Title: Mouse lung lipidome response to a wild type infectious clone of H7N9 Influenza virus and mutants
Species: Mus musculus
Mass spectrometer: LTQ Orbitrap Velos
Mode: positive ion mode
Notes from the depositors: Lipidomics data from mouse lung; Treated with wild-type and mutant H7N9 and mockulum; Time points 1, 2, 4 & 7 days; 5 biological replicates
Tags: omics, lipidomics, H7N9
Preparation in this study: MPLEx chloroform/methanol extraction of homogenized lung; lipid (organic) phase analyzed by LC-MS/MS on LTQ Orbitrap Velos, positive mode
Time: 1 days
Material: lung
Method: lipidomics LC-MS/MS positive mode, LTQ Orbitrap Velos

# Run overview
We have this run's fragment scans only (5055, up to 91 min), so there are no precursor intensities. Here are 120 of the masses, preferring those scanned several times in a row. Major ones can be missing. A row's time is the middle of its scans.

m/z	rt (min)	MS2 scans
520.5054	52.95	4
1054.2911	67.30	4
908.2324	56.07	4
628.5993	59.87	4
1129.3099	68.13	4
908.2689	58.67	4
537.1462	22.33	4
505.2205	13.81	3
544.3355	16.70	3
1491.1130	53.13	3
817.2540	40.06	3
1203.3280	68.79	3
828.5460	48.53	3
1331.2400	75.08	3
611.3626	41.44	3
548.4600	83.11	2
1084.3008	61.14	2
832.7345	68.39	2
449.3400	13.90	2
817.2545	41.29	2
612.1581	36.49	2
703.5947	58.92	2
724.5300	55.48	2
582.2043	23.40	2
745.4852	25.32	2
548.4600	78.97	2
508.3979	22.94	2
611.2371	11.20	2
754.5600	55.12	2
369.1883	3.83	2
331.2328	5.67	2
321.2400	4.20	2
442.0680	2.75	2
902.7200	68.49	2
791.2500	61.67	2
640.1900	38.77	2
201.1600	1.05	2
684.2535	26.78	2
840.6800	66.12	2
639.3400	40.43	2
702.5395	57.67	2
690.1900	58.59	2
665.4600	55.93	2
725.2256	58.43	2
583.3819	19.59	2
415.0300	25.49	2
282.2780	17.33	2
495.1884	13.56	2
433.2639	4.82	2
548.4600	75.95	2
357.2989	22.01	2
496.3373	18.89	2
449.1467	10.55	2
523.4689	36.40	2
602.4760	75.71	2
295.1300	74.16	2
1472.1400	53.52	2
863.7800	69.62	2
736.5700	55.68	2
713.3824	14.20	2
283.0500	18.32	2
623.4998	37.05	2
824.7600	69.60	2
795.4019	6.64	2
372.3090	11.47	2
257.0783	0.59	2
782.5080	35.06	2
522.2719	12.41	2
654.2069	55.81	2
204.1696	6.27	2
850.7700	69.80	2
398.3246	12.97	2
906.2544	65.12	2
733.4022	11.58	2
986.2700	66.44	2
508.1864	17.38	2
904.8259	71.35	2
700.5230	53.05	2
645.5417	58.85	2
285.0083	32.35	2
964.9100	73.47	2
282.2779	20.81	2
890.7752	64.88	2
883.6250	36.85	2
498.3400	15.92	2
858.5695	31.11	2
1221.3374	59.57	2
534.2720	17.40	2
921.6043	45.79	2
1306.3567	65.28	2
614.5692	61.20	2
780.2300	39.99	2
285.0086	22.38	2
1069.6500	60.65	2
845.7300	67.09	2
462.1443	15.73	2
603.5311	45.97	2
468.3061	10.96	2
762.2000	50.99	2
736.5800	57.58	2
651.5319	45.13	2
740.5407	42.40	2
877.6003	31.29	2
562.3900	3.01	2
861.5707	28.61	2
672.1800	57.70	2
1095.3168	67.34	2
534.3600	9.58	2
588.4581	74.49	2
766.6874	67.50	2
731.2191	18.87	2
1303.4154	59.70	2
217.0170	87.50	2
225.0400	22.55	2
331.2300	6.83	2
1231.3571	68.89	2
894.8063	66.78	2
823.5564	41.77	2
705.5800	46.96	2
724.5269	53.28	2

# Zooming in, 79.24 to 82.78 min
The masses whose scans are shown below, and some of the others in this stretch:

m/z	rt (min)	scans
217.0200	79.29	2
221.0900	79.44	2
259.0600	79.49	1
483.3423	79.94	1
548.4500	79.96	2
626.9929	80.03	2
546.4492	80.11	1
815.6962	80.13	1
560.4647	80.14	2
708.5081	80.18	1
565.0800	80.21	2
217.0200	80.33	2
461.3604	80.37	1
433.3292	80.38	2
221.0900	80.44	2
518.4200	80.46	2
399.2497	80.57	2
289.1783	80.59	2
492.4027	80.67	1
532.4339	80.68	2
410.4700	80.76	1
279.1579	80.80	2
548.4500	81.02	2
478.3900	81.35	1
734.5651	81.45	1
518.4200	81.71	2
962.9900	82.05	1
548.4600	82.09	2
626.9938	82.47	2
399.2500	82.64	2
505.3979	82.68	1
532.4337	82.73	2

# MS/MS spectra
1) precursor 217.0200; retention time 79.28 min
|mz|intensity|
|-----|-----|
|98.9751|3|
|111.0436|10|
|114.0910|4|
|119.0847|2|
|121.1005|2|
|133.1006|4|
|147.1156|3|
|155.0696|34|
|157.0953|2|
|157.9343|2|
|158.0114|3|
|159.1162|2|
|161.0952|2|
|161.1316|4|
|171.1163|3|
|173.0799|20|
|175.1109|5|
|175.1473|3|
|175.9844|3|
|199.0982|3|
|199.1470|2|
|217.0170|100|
No confident formula. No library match.

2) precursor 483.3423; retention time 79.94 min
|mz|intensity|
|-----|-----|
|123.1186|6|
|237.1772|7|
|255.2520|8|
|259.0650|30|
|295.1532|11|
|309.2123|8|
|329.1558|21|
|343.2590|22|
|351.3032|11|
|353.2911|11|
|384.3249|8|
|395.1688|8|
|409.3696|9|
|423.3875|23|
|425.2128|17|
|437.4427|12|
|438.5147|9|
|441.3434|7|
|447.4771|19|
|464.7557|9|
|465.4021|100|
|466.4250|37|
Ion formula probably C29H48NaO4+. A better scan would help confirm this.

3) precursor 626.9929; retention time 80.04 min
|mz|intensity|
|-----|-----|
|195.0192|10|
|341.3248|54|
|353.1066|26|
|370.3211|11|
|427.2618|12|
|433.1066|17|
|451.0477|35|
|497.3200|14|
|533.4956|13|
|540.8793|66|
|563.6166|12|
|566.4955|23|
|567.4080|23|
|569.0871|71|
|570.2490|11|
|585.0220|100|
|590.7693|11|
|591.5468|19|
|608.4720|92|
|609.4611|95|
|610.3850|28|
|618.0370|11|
Reads as inorganic or metal-containing ion. A better scan would help confirm this.

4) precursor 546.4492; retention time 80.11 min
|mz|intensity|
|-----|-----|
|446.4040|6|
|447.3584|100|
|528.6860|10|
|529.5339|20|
Ion formula probably C34H60NO4+.
Fragment ions:
- 447.3584 C32H47O+

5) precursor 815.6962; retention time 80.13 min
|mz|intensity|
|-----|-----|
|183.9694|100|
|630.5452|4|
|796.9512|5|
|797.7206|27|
Ion formula probably C47H96N2O6P+. A better scan would help confirm this. Some main peaks are unassigned, so the spectrum may be mixed.

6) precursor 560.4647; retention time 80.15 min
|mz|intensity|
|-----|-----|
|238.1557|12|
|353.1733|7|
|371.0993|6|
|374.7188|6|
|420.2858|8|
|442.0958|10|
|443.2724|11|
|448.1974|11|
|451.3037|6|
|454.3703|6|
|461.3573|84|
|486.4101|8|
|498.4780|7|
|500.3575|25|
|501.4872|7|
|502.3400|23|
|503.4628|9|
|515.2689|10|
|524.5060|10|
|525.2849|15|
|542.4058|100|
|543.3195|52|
Ion formula probably C35H62NO4+. A better scan would help confirm this. Some main peaks are unassigned, so the spectrum may be mixed.

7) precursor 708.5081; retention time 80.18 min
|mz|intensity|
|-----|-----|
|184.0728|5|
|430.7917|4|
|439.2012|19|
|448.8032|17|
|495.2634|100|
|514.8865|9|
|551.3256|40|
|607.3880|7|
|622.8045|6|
Candidate ion formulas, none certain: C44H71NO4P+, score 0.10. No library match.

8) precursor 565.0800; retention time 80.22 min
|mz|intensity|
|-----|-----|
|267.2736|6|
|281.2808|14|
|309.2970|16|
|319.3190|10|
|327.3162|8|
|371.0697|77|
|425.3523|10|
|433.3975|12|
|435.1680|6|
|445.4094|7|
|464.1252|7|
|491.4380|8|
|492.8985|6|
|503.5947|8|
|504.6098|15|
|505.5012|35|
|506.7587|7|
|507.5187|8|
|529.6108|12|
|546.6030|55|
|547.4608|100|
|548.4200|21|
Ion formula probably C16H27N2O16P2+.

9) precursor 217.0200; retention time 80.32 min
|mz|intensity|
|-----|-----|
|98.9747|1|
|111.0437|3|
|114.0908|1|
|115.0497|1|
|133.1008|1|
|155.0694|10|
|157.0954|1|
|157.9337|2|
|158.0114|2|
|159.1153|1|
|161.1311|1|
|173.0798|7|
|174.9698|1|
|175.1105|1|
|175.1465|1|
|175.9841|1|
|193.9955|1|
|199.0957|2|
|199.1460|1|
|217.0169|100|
No confident formula. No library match.

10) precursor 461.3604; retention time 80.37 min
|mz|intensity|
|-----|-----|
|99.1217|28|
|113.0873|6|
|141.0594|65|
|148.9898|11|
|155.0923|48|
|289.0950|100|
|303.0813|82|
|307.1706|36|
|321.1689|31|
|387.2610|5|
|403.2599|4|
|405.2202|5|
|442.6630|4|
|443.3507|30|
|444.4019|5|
The ion is C29H49O4+. A better scan would help confirm this. Some main peaks are unassigned, so the spectrum may be mixed.

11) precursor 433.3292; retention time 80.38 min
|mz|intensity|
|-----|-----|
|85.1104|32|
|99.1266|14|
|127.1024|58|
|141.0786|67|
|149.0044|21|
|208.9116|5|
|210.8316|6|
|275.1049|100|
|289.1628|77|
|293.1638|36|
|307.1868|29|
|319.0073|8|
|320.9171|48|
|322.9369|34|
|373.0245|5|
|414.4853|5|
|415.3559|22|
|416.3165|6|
Ion formula probably C27H45O4+. Another ion of the same compound would help confirm this. Some main peaks are unassigned, so the spectrum may be mixed.

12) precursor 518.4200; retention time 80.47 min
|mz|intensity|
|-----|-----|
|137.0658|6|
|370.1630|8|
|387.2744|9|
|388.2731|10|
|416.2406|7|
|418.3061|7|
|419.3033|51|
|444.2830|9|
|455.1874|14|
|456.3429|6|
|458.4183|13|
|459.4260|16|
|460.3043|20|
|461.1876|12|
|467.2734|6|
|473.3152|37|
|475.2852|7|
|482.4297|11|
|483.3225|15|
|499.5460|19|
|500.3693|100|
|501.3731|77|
Ion formula probably C32H56NO4+. A better scan would help confirm this. Some main peaks are unassigned, so the spectrum may be mixed.

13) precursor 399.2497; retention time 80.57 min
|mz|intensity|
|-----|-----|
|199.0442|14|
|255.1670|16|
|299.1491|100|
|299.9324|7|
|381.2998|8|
The ion is C18H40O7P+. A better scan would help confirm this. Some main peaks are unassigned, so the spectrum may be mixed.

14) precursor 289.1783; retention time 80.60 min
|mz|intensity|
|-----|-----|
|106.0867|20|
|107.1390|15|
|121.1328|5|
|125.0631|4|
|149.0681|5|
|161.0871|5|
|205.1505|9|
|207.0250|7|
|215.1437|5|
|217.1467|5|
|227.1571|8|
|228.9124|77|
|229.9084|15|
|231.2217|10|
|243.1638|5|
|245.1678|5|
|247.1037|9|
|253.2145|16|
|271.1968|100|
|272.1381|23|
Ion formula probably C18H25O3+. The call may need more than this one scan. Some main peaks are unassigned, so the spectrum may be mixed.

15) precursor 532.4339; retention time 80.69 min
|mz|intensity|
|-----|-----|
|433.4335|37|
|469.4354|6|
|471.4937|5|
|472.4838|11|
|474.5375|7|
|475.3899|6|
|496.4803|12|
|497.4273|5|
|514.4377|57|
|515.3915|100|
Ion formula probably C33H58NO4+. A better scan would help confirm this. Some main peaks are unassigned, so the spectrum may be mixed.

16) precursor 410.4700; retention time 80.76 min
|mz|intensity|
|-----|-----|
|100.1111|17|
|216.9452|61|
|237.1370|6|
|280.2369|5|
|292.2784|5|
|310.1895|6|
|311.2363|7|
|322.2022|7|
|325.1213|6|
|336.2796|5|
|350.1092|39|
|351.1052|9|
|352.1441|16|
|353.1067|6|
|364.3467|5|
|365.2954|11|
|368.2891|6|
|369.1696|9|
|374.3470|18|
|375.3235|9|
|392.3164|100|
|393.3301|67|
Ion formula probably C28H60N+. Some main peaks are unassigned, so the spectrum may be mixed.

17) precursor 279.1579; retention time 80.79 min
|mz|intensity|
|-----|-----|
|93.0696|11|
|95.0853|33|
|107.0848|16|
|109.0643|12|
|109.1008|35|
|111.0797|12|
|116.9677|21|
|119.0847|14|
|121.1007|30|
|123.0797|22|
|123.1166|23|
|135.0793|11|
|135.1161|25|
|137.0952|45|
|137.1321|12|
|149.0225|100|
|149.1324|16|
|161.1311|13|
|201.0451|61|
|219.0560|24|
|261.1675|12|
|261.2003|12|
Likely formula C16H22O4 ([M+H]+, ion C16H23O4+).
Fragment ions:
- 161.1311 C12H17+
- 149.1324 C11H17+
- 149.0225 C8H5O3+
- 137.1321 C10H17+
- 137.0952 C9H13O+
- 135.1161 C10H15+
- 135.0793 C9H11O+
- 123.1166 C9H15+
- 123.0797 C8H11O+
- 121.1007 C9H13+
- 119.0847 C9H11+
- 111.0797 C7H11O+
- 109.1008 C8H13+
- 109.0643 C7H9O+
- 107.0848 C8H11+
- 95.0853 C7H11+
- 93.0696 C7H9+
Possible structures for C16H22O4 [M+H]+ (probability):
- 0.20 Dibutyl phthalate, CCCCOC(=O)c1ccccc1C(=O)OCCCC
- 0.04 Diisobutyl phthalate, CC(C)COC(=O)c1ccccc1C(=O)OCC(C)C
- 0.76 something else

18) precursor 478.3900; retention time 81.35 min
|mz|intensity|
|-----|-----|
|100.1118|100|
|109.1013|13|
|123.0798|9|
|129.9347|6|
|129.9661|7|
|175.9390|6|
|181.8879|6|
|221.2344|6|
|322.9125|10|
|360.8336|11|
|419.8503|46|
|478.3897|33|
Fragments with one fitting formula: 109.1013 C8H13+, 100.1118 C6H14N+. No confident formula. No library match.

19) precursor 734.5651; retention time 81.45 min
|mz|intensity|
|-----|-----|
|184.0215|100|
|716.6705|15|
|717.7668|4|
Candidate ion formulas, none certain: C40H81NO8P+, score 0.32. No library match.

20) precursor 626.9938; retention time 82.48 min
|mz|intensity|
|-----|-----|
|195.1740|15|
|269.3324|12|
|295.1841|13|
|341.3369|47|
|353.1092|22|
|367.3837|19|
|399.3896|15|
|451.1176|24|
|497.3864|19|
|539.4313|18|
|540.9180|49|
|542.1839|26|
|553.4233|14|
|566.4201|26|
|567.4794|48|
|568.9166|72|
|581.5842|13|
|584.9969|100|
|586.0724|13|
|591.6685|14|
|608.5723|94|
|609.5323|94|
Reads as inorganic or metal-containing ion. A better scan would help confirm this.

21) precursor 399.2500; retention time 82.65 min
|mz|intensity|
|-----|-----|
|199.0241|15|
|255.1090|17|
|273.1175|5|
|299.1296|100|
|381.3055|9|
The ion is C18H40O7P+. A better scan would help confirm this. Some main peaks are unassigned, so the spectrum may be mixed.

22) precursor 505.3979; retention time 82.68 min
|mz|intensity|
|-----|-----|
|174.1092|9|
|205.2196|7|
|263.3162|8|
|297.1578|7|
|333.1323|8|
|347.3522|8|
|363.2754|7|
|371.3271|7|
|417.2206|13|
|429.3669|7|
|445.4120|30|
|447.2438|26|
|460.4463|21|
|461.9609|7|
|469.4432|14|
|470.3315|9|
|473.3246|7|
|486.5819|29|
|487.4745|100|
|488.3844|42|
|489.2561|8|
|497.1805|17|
Ion formula probably C30H53N2O4+. A better scan would help confirm this. Some main peaks are unassigned, so the spectrum may be mixed.

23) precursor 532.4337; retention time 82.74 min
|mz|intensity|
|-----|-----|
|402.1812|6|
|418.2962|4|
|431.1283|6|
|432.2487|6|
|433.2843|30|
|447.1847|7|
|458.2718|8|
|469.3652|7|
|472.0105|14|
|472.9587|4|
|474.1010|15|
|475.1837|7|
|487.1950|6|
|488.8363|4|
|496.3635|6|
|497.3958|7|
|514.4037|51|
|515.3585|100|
Ion formula probably C33H58NO4+. A better scan would help confirm this. Some main peaks are unassigned, so the spectrum may be mixed.

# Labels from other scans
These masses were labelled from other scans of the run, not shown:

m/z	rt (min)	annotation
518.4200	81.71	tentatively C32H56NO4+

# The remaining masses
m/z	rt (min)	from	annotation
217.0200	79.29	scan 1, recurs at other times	unknown (perhaps background, or a peak's tail)
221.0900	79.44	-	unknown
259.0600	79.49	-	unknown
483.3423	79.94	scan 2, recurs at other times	tentatively C29H48NaO4+ (perhaps background, or a peak's tail)
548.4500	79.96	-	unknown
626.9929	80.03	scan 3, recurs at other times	probably an inorganic or metal-containing ion (perhaps background, or a peak's tail)
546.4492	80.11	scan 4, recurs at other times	tentatively C34H60NO4+ (perhaps background, or a peak's tail)
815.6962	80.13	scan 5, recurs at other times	tentatively C47H96N2O6P+ (the spectrum may be mixed) (perhaps background, or a peak's tail)
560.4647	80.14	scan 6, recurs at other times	tentatively C35H62NO4+ (the spectrum may be mixed) (perhaps background, or a peak's tail)
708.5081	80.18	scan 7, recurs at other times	unknown (perhaps background, or a peak's tail)
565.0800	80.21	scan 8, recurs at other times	tentatively C16H27N2O16P2+ (perhaps background, or a peak's tail)
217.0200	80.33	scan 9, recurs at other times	unknown (perhaps background, or a peak's tail)
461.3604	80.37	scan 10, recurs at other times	probably C29H49O4+ (the spectrum may be mixed) (perhaps background, or a peak's tail)
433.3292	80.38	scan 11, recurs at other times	tentatively C27H45O4+ (the spectrum may be mixed) (perhaps background, or a peak's tail)
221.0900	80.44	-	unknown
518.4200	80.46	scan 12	tentatively C32H56NO4+ (the spectrum may be mixed)
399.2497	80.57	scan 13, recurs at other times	probably C18H40O7P+ (the spectrum may be mixed) (perhaps background, or a peak's tail)
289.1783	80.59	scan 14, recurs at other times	tentatively C18H25O3+ (the spectrum may be mixed) (perhaps background, or a peak's tail)
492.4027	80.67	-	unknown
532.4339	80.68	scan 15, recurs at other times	tentatively C33H58NO4+ (the spectrum may be mixed) (perhaps background, or a peak's tail)
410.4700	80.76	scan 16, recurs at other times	tentatively C28H60N+ (the spectrum may be mixed) (perhaps background, or a peak's tail)
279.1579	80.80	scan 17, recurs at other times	probably C16H22O4 [M+H]+ (perhaps background, or a peak's tail)
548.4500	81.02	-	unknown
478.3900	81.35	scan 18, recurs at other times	unknown (perhaps background, or a peak's tail)
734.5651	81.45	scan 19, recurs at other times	unknown (perhaps background, or a peak's tail)
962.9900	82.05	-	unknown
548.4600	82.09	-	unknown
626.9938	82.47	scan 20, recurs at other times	probably an inorganic or metal-containing ion (perhaps background, or a peak's tail)
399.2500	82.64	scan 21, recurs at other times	probably C18H40O7P+ (the spectrum may be mixed) (perhaps background, or a peak's tail)
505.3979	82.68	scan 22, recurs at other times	tentatively C30H53N2O4+ (the spectrum may be mixed) (perhaps background, or a peak's tail)
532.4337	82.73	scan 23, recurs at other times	tentatively C33H58NO4+ (the spectrum may be mixed) (perhaps background, or a peak's tail)